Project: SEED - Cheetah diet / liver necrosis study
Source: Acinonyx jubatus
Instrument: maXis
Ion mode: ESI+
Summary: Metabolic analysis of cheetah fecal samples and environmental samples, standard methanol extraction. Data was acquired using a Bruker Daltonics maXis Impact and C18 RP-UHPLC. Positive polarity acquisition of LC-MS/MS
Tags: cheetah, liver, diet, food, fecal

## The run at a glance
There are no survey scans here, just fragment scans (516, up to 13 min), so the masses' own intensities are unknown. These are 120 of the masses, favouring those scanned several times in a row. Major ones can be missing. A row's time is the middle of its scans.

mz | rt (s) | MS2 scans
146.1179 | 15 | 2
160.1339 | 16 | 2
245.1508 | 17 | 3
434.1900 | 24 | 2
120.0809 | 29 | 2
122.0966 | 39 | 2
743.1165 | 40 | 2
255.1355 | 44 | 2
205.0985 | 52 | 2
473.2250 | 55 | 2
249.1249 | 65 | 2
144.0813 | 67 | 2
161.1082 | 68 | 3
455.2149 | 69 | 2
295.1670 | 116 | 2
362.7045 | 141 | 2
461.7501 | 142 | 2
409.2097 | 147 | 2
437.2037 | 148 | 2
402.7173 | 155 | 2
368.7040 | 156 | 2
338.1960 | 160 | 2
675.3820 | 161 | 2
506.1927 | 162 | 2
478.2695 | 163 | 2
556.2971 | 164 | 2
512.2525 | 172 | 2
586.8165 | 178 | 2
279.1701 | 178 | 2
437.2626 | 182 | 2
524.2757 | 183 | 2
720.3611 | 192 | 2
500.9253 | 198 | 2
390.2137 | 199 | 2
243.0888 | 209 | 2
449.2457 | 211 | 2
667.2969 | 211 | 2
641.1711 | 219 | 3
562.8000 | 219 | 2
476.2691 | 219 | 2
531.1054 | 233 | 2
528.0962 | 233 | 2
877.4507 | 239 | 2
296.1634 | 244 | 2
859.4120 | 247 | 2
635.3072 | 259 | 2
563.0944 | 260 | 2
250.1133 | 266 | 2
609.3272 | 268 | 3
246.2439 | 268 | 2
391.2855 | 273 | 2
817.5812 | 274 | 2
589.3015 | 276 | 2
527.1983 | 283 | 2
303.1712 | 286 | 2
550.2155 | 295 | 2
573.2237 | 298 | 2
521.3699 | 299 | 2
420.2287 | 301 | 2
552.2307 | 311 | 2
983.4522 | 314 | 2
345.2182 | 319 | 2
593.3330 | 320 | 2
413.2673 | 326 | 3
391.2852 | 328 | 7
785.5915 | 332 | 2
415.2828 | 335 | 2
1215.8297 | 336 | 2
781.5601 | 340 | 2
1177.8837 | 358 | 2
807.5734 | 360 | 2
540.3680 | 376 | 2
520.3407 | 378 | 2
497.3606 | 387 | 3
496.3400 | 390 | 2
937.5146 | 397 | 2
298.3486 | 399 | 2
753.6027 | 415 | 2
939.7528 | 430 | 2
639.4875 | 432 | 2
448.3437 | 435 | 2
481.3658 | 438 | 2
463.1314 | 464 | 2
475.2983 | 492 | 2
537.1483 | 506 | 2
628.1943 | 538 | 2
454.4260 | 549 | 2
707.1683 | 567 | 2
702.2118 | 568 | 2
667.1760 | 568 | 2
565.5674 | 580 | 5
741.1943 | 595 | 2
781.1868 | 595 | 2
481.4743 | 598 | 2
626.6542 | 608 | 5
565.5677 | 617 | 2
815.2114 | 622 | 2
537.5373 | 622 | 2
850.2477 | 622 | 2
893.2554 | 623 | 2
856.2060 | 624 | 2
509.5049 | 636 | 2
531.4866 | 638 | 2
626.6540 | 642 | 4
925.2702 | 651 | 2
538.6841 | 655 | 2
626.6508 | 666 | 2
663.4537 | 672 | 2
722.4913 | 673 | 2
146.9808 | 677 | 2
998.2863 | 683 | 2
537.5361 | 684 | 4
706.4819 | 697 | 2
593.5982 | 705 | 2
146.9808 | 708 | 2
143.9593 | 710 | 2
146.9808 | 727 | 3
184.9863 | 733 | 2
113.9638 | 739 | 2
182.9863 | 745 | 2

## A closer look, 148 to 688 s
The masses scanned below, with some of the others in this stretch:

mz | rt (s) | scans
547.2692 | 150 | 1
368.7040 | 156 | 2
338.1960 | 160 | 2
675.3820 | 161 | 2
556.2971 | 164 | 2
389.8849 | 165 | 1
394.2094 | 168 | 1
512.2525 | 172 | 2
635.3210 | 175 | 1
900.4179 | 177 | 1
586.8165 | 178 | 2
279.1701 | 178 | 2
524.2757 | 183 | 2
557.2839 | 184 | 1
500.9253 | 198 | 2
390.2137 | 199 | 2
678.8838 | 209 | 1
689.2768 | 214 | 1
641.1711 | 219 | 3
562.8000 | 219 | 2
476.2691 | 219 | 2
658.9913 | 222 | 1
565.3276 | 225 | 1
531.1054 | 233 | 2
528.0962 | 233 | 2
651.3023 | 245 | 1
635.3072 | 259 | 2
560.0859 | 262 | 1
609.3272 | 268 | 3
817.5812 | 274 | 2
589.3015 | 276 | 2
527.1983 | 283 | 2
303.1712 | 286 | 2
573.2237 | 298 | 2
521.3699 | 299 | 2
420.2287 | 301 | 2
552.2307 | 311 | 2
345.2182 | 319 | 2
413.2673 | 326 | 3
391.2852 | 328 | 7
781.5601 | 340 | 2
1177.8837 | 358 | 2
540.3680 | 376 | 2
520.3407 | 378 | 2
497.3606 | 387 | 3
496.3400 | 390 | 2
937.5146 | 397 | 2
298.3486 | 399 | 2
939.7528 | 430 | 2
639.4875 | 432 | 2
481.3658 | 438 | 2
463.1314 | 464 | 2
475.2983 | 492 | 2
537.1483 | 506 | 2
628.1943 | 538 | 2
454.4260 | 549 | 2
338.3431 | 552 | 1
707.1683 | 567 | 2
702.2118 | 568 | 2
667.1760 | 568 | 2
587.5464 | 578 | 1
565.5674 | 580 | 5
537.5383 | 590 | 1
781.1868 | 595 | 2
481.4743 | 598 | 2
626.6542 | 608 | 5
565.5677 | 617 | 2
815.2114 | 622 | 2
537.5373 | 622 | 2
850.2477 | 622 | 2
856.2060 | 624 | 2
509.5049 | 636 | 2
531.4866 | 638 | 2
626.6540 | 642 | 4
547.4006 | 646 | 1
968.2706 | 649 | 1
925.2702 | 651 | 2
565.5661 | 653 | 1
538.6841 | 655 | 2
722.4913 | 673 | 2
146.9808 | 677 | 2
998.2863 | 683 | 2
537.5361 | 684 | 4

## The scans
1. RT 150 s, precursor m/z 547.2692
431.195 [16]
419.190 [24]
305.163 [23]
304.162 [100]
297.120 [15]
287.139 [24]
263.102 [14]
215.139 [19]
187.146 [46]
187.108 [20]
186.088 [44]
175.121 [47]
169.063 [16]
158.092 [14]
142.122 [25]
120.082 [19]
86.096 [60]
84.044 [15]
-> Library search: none. Formula: undetermined. Fragments with one fitting formula: 120.082 C8H10N+, 86.096 C5H12N+.

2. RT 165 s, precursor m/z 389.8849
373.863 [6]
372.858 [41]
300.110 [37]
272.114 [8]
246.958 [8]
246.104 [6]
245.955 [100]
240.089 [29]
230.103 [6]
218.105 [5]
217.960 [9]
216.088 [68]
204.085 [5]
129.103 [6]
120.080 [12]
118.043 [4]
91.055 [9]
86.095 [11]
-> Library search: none. Formula: undetermined. Mass differences fit NH3 to 372.858. Fragments with one fitting formula: 129.103 C6H13N2O+, 91.055 C7H7+, 86.095 C5H12N+.

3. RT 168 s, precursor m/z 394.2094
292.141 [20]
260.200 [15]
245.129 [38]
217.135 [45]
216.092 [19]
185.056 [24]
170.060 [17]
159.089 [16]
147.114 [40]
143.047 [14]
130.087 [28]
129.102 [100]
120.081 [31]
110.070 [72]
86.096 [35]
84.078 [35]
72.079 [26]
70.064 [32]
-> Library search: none. Formula: undetermined. Fragments with one fitting formula: 120.081 C8H10N+, 86.096 C5H12N+.

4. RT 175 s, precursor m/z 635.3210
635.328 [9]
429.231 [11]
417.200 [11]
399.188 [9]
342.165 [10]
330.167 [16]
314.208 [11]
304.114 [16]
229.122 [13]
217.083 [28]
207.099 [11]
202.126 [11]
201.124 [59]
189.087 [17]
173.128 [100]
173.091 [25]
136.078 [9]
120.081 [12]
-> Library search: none. Formula: undetermined. Fragments with one fitting formula: 120.081 C8H10N+.

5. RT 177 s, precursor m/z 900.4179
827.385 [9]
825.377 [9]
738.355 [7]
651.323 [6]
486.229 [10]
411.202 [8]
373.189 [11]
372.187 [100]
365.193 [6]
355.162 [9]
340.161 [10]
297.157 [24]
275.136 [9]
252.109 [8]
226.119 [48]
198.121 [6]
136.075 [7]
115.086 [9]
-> Tentative composition C46H58N7O12+. This ion alone may not settle the call. (p = 0.68).
Fragment ions:
  115.086 C5H11N2O+
  136.075 C8H10NO+
  226.119 C10H16N3O3+
  275.136 C10H19N4O5+
  297.157 C13H21N4O4+
  827.385 C45H55N4O11+ (loss of CH3N3O)

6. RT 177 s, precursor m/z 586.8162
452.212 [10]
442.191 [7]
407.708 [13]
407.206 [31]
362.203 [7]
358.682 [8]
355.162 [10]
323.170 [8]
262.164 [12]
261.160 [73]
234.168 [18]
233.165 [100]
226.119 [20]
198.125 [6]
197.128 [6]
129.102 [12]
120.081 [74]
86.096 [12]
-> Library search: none. Formula: undetermined. Fragments with one fitting formula: 120.081 C8H10N+, 86.096 C5H12N+.

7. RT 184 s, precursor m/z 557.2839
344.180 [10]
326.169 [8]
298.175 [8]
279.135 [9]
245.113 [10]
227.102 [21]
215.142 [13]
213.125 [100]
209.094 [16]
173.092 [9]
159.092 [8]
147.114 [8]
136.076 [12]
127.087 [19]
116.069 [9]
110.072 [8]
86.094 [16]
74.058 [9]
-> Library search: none. Formula: undetermined.

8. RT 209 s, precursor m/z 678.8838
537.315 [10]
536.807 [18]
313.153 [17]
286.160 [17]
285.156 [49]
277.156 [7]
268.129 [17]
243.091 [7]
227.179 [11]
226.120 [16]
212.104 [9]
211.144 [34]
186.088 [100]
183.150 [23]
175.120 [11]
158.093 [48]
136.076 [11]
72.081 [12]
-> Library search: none. Formula: undetermined. Fragments with one fitting formula: 72.081 C4H10N+.

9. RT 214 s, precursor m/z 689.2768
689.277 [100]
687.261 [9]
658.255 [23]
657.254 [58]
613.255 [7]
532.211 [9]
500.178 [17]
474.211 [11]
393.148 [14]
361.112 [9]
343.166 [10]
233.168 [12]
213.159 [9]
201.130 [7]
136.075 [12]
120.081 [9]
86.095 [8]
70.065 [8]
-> Likely formula C34H42N4O10 ([M+Na]+, ion C34H42N4NaO10+). (p = 0.82). Likely class: Tetrapyrroles and derivatives. This ion alone may not settle the call.
Fragment ions:
  70.065 C4H8N+
  120.081 C8H10N+
  136.075 C8H10NO+
  500.178 C26H27N3NaO6+ (loss of C8H15NO4)
  657.254 C33H38N4NaO9+ (loss of CH4O)
  689.277 C34H42N4NaO10+ precursor

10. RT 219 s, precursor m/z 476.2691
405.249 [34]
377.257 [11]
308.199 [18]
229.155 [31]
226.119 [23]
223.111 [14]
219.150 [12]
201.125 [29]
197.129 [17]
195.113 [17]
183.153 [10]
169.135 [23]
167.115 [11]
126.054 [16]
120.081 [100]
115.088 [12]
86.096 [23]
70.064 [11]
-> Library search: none. Formula: undetermined. Fragments with one fitting formula: 169.135 C9H17N2O+, 120.081 C8H10N+, 115.088 C5H11N2O+, 86.096 C5H12N+, 70.064 C4H8N+.

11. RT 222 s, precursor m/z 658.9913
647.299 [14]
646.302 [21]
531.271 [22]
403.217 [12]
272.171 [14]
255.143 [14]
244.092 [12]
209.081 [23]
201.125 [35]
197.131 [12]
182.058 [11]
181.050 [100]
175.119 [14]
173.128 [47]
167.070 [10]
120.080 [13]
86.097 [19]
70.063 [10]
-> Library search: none. Formula: undetermined. Fragments with one fitting formula: 86.097 C5H12N+.

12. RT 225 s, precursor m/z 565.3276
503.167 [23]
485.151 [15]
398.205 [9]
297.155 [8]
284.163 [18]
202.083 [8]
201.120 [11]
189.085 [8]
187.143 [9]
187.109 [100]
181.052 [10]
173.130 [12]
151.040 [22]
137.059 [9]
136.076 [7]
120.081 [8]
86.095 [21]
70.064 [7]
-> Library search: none. Formula: undetermined. Fragments with one fitting formula: 120.081 C8H10N+, 86.095 C5H12N+.

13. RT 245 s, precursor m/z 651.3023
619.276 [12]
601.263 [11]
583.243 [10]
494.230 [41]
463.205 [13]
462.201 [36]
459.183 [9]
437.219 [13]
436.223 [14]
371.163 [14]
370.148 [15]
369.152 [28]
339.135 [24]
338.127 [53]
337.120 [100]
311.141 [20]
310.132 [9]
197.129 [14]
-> Tentative composition C34H43N4O9+. (p = 0.54).
Fragment ions:
  197.129 C10H17N2O2+
  337.120 C19H17N2O4+
  339.135 C19H19N2O4+
  369.152 C25H21O3+
  370.148 C17H24NO8+
  436.223 C25H30N3O4+
  459.183 C28H27O6+ (loss of C6H16N4O3)
  462.201 C26H28N3O5+ (loss of C8H15NO4)
  583.243 C29H35N4O9+ (loss of C5H8)
  601.263 C33H37N4O7+
  619.276 C33H39N4O8+ (loss of CH4O)

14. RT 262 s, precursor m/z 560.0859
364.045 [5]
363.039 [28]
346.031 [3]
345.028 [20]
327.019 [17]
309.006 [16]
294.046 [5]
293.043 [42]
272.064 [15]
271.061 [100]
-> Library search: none. Formula candidates: C28H18NO12+ 0.17.

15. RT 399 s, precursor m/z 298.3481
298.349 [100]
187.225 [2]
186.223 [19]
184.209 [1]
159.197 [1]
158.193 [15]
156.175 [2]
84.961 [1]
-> Composition C20H44N+; not identified further. This scan alone may not settle the call. (p = 0.98).
Fragment ions:
  156.175 C10H22N+ (loss of C10H22)
  186.223 C12H28N+ (loss of C8H16)
  298.349 C20H44N+ precursor

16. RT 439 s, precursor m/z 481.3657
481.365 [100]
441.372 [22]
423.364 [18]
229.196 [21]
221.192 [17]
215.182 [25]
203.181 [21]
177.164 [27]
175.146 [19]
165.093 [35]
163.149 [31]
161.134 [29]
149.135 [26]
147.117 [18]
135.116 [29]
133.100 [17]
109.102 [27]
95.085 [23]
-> Likely formula C30H50O3 ([M+Na]+, ion C30H50NaO3+). (p = 0.85).
Fragment ions:
  95.085 C7H11+
  109.102 C8H13+
  133.100 C10H13+
  135.116 C10H15+
  147.117 C11H15+
  161.134 C12H17+
  163.149 C12H19+
  177.164 C13H21+
  203.181 C15H23+
  229.196 C17H25+
  481.365 C30H50NaO3+ precursor

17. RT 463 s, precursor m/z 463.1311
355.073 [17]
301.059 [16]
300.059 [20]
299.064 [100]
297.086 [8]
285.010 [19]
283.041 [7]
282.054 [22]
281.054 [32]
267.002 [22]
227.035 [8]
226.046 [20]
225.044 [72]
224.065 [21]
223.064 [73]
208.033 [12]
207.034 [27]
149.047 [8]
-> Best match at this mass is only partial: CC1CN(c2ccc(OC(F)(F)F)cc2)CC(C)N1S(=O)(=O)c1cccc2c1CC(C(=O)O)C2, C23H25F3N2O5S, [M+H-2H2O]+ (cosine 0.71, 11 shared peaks). Formula: undetermined.

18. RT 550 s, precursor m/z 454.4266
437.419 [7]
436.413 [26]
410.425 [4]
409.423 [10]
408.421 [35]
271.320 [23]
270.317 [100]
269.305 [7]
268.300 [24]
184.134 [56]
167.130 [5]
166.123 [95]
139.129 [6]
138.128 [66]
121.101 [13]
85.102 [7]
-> Tentatively 10-(octadecylamino)-10-oxodecanoic acid, CCCCCCCCCCCCCCCCCCNC(=O)CCCCCCCCC(=O)O or a related isomer (C28H55NO3, [M+H]+). (p = 0.69). Likely class: Fatty Acyls.
Fragment ions:
  85.102 C6H13+
  121.101 C9H13+
  138.128 C9H16N+
  166.123 C10H16NO+
  184.134 C10H18NO2+
  268.300 C18H38N+ (loss of C10H18O3)
  270.317 C18H40N+ (loss of C10H16O3)
  408.421 C27H54NO+ (loss of CH2O2)
  436.413 C28H54NO2+ (loss of H2O)

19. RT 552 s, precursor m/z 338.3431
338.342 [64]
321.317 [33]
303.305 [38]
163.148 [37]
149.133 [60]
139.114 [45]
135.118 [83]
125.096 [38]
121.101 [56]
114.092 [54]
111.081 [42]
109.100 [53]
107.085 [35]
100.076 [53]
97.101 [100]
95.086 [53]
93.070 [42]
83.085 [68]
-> Likely formula C22H43NO ([M+H]+, ion C22H44NO+). (p = 0.96). Likely class: Fatty Acyls.
Fragment ions:
  83.085 C6H11+
  93.070 C7H9+
  95.086 C7H11+
  97.101 C7H13+
  100.076 C5H10NO+
  107.085 C8H11+
  109.100 C8H13+
  111.081 C7H11O+
  114.092 C6H12NO+
  121.101 C9H13+
  125.096 C8H13O+
  135.118 C10H15+
  149.133 C11H17+
  163.148 C12H19+
  303.305 C22H39+ (loss of H2O + NH3)
  321.317 C22H41O+ (loss of NH3)
  338.342 C22H44NO+ precursor

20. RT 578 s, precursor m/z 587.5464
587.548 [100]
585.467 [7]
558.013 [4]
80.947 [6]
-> Composition C36H72N2NaO2+; not identified further. This ion alone may not settle the call.

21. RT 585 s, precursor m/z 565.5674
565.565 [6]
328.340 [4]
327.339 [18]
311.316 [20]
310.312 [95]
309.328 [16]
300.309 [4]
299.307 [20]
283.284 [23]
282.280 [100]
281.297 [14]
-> [M+H]+ of C36H72N2O2; probably N-[2-(hexadecanoylamino)ethyl]octadecanamide, CCCCCCCCCCCCCCCCCC(=O)NCCNC(=O)CCCCCCCCCCCCCCC or a near isomer. (p = 0.73). Likely class: Fatty Acyls.
Fragment ions:
  281.297 C18H37N2+
  282.280 C18H36NO+
  299.307 C18H39N2O+
  309.328 C20H41N2+
  310.312 C20H40NO+
  327.339 C20H43N2O+
  565.565 C36H73N2O2+ precursor

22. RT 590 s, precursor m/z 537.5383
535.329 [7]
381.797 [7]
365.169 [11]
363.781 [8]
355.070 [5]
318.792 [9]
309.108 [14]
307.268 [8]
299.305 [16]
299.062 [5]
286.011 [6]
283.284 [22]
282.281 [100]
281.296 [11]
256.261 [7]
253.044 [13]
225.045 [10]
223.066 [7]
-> Tentatively N-[2-(hexadecanoylamino)ethyl]hexadecanamide, CCCCCCCCCCCCCCCC(=O)NCCNC(=O)CCCCCCCCCCCCCCC or a related isomer (C34H68N2O2, [M+H]+). (p = 0.59).
Fragment ions:
  281.296 C18H37N2+
  282.281 C18H36NO+
  299.305 C18H39N2O+

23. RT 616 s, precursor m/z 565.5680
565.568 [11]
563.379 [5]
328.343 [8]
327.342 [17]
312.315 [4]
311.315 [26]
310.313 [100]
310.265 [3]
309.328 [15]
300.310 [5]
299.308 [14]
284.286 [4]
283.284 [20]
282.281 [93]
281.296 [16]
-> [M+H]+ of C36H72N2O2; probably N-[2-(hexadecanoylamino)ethyl]octadecanamide, CCCCCCCCCCCCCCCCCC(=O)NCCNC(=O)CCCCCCCCCCCCCCC or a near isomer. (p = 0.73). Likely class: Fatty Acyls.
Fragment ions:
  281.296 C18H37N2+
  282.281 C18H36NO+
  299.308 C18H39N2O+
  309.328 C20H41N2+
  310.313 C20H40NO+
  565.568 C36H73N2O2+ precursor

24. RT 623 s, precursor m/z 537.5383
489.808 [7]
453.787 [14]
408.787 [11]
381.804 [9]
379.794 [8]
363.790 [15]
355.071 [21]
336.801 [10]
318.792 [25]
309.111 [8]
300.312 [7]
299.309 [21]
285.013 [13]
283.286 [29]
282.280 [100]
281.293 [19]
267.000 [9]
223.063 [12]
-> [M+H]+ of C34H68N2O2; probably N-[2-(hexadecanoylamino)ethyl]hexadecanamide, CCCCCCCCCCCCCCCC(=O)NCCNC(=O)CCCCCCCCCCCCCCC or a near isomer.

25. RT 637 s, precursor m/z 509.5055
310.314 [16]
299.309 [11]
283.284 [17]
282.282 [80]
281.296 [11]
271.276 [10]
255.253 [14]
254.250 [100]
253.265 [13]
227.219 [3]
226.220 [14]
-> Tentatively N-[2-(tetradecanoylamino)ethyl]hexadecanamide, CCCCCCCCCCCCCCCC(=O)NCCNC(=O)CCCCCCCCCCCCC or a related isomer (C32H64N2O2, [M+H]+). (p = 0.50). Likely class: Fatty Acyls.
Fragment ions:
  253.265 C16H33N2+
  254.250 C16H32NO+
  271.276 C16H35N2O+
  281.296 C18H37N2+
  282.282 C18H36NO+

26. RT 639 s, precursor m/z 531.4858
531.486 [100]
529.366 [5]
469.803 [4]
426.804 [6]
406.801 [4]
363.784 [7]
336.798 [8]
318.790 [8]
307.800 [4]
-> Elutes with scan 25, and the two masses fit one molecule, C32H64N2O2, as [M+H]+ there and [M+Na]+ here. The ion is then C32H64N2NaO2+.

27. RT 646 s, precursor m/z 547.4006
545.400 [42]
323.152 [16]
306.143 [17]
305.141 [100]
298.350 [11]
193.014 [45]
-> Likely formula C33H54O6 ([M+H]+, ion C33H55O6+). (p = 0.99). Likely class: Benzene and substituted derivatives.
Chance of each structure for C33H54O6 [M+H]+:
  Tris(2-ethylhexyl)trimellitate, CCCCC(CC)COC(=O)c1ccc(C(=O)OCC(CC)CCCC)c(C(=O)OCC(CC)CCCC)c1 0.27
  trioctyl benzene-1,2,4-tricarboxylate, CCCCCCCCOC(=O)c1ccc(C(=O)OCCCCCCCC)c(C(=O)OCCCCCCCC)c1 0.19
  tris(6-methylheptyl) benzene-1,2,4-tricarboxylate, CC(C)CCCCCOC(=O)c1ccc(C(=O)OCCCCCC(C)C)c(C(=O)OCCCCCC(C)C)c1 0.05
  trioctan-2-yl benzene-1,2,4-tricarboxylate, CCCCCCC(C)OC(=O)c1ccc(C(=O)OC(C)CCCCCC)c(C(=O)OC(C)CCCCCC)c1 0.04
  other 0.45
Fragment ions:
  193.014 C9H5O5+
  305.141 C17H21O5+
  323.152 C17H23O6+

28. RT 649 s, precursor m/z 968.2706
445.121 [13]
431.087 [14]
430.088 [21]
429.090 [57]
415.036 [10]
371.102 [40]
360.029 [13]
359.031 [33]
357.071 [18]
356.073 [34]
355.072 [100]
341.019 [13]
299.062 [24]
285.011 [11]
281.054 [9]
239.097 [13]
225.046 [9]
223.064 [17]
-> Reads as siloxane background ion. (p = 0.95)

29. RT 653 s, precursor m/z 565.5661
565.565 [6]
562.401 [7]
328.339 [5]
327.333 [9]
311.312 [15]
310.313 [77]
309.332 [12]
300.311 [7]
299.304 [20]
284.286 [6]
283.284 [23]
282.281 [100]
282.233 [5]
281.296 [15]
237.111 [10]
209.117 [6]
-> Tentatively N-[2-(hexadecanoylamino)ethyl]octadecanamide, CCCCCCCCCCCCCCCCCC(=O)NCCNC(=O)CCCCCCCCCCCCCCC or a related isomer (C36H72N2O2, [M+H]+). This scan alone may not settle the call. (p = 0.60).
Fragment ions:
  281.296 C18H37N2+
  282.281 C18H36NO+
  299.304 C18H39N2O+
  310.313 C20H40NO+
  565.565 C36H73N2O2+ precursor

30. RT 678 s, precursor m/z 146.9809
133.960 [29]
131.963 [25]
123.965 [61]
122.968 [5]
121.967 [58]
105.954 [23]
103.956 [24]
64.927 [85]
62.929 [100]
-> Reads as inorganic or metal-containing ion. (p = 0.80)

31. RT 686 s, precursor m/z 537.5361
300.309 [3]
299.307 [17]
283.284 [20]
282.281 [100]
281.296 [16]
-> Tentatively N-[2-(hexadecanoylamino)ethyl]hexadecanamide, CCCCCCCCCCCCCCCC(=O)NCCNC(=O)CCCCCCCCCCCCCCC or a related isomer (C34H68N2O2, [M+H]+). (p = 0.68). Likely class: Fatty Acyls.
Fragment ions:
  281.296 C18H37N2+
  282.281 C18H36NO+
  299.307 C18H39N2O+

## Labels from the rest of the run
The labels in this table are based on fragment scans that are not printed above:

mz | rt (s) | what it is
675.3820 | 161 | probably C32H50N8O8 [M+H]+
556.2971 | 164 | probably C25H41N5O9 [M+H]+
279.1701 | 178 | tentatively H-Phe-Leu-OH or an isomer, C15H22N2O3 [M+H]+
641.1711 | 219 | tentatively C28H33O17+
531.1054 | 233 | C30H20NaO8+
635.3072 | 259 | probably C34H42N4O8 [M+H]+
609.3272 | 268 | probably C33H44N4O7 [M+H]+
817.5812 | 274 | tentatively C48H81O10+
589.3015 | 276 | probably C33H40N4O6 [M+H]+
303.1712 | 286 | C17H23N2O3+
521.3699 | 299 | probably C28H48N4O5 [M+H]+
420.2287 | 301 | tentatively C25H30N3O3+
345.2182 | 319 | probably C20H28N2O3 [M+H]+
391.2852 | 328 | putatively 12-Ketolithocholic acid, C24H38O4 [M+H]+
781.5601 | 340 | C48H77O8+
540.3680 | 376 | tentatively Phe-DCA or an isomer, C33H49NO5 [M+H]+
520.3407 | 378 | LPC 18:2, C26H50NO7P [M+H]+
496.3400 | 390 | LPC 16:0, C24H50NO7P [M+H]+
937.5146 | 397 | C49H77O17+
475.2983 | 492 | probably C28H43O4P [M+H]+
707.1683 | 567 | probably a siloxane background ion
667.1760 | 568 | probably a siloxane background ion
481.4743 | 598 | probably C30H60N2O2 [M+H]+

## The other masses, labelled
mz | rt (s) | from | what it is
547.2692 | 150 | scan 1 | unknown
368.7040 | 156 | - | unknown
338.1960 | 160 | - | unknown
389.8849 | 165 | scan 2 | unknown
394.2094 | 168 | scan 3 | unknown
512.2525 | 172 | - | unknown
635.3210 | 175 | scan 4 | unknown
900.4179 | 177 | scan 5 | tentatively C46H58N7O12+
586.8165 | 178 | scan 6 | unknown
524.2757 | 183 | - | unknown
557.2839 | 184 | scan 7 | unknown
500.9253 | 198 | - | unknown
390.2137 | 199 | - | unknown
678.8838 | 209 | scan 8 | unknown
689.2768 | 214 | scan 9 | probably C34H42N4O10 [M+Na]+
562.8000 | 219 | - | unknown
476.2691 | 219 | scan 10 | unknown
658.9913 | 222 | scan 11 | unknown
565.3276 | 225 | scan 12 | unknown
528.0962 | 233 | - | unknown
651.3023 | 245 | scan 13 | tentatively C34H43N4O9+
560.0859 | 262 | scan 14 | unknown
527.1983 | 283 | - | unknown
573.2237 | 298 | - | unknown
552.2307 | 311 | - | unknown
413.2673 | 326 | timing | probably [M+Na]+ of the molecule that gives 391.2852 (putatively 12-Ketolithocholic acid)
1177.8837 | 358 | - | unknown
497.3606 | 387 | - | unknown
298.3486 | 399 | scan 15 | probably C20H44N+
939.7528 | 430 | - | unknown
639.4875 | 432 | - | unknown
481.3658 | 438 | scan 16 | probably C30H50O3 [M+Na]+
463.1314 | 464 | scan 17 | unknown
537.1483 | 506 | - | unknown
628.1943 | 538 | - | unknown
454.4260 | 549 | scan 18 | tentatively 10-(octadecylamino)-10-oxodecanoic acid or an isomer, C28H55NO3 [M+H]+, usually a lab contaminant
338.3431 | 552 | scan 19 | probably C22H43NO [M+H]+
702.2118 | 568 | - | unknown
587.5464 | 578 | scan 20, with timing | probably [M+Na]+ of the molecule that gives 565.5674 (likely N-[2-(hexadecanoylamino)ethyl]octadecanamide or an isomer), usually a lab contaminant
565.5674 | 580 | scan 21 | likely N-[2-(hexadecanoylamino)ethyl]octadecanamide or an isomer, C36H72N2O2 [M+H]+, usually a lab contaminant
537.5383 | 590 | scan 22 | tentatively N-[2-(hexadecanoylamino)ethyl]hexadecanamide or an isomer, C34H68N2O2 [M+H]+, usually a lab contaminant
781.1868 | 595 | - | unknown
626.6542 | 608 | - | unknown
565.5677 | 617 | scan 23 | likely N-[2-(hexadecanoylamino)ethyl]octadecanamide or an isomer, C36H72N2O2 [M+H]+, usually a lab contaminant
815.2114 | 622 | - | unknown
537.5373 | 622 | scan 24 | likely N-[2-(hexadecanoylamino)ethyl]hexadecanamide or an isomer, C34H68N2O2 [M+H]+, usually a lab contaminant
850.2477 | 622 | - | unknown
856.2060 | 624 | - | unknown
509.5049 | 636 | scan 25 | tentatively N-[2-(tetradecanoylamino)ethyl]hexadecanamide or an isomer, C32H64N2O2 [M+H]+, usually a lab contaminant
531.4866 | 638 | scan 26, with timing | probably [M+Na]+ of the molecule that gives 509.5049 (C32H64N2O2), usually a lab contaminant
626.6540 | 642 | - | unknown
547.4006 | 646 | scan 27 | probably C33H54O6 [M+H]+
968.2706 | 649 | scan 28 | probably a siloxane background ion
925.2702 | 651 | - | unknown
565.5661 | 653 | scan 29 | tentatively N-[2-(hexadecanoylamino)ethyl]octadecanamide or an isomer, C36H72N2O2 [M+H]+, usually a lab contaminant
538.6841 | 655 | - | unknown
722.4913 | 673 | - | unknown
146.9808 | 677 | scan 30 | probably an inorganic or metal-containing ion
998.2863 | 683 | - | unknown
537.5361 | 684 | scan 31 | tentatively N-[2-(hexadecanoylamino)ethyl]hexadecanamide or an isomer, C34H68N2O2 [M+H]+, usually a lab contaminant

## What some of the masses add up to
- At 328 s, 2 masses probably come from one molecule, putatively 12-Ketolithocholic acid (C24H38O4): 391.2852 [M+H]+ and 413.2673 [M+Na]+.
- At 580 s, 2 masses probably come from one molecule, likely N-[2-(hexadecanoylamino)ethyl]octadecanamide or an isomer (C36H72N2O2), usually a lab contaminant: 565.5674 [M+H]+ and 587.5464 [M+Na]+.
- At 636 s, 2 masses probably come from one molecule, tentatively N-[2-(tetradecanoylamino)ethyl]hexadecanamide or an isomer (C32H64N2O2), usually a lab contaminant: 509.5049 [M+H]+ and 531.4866 [M+Na]+.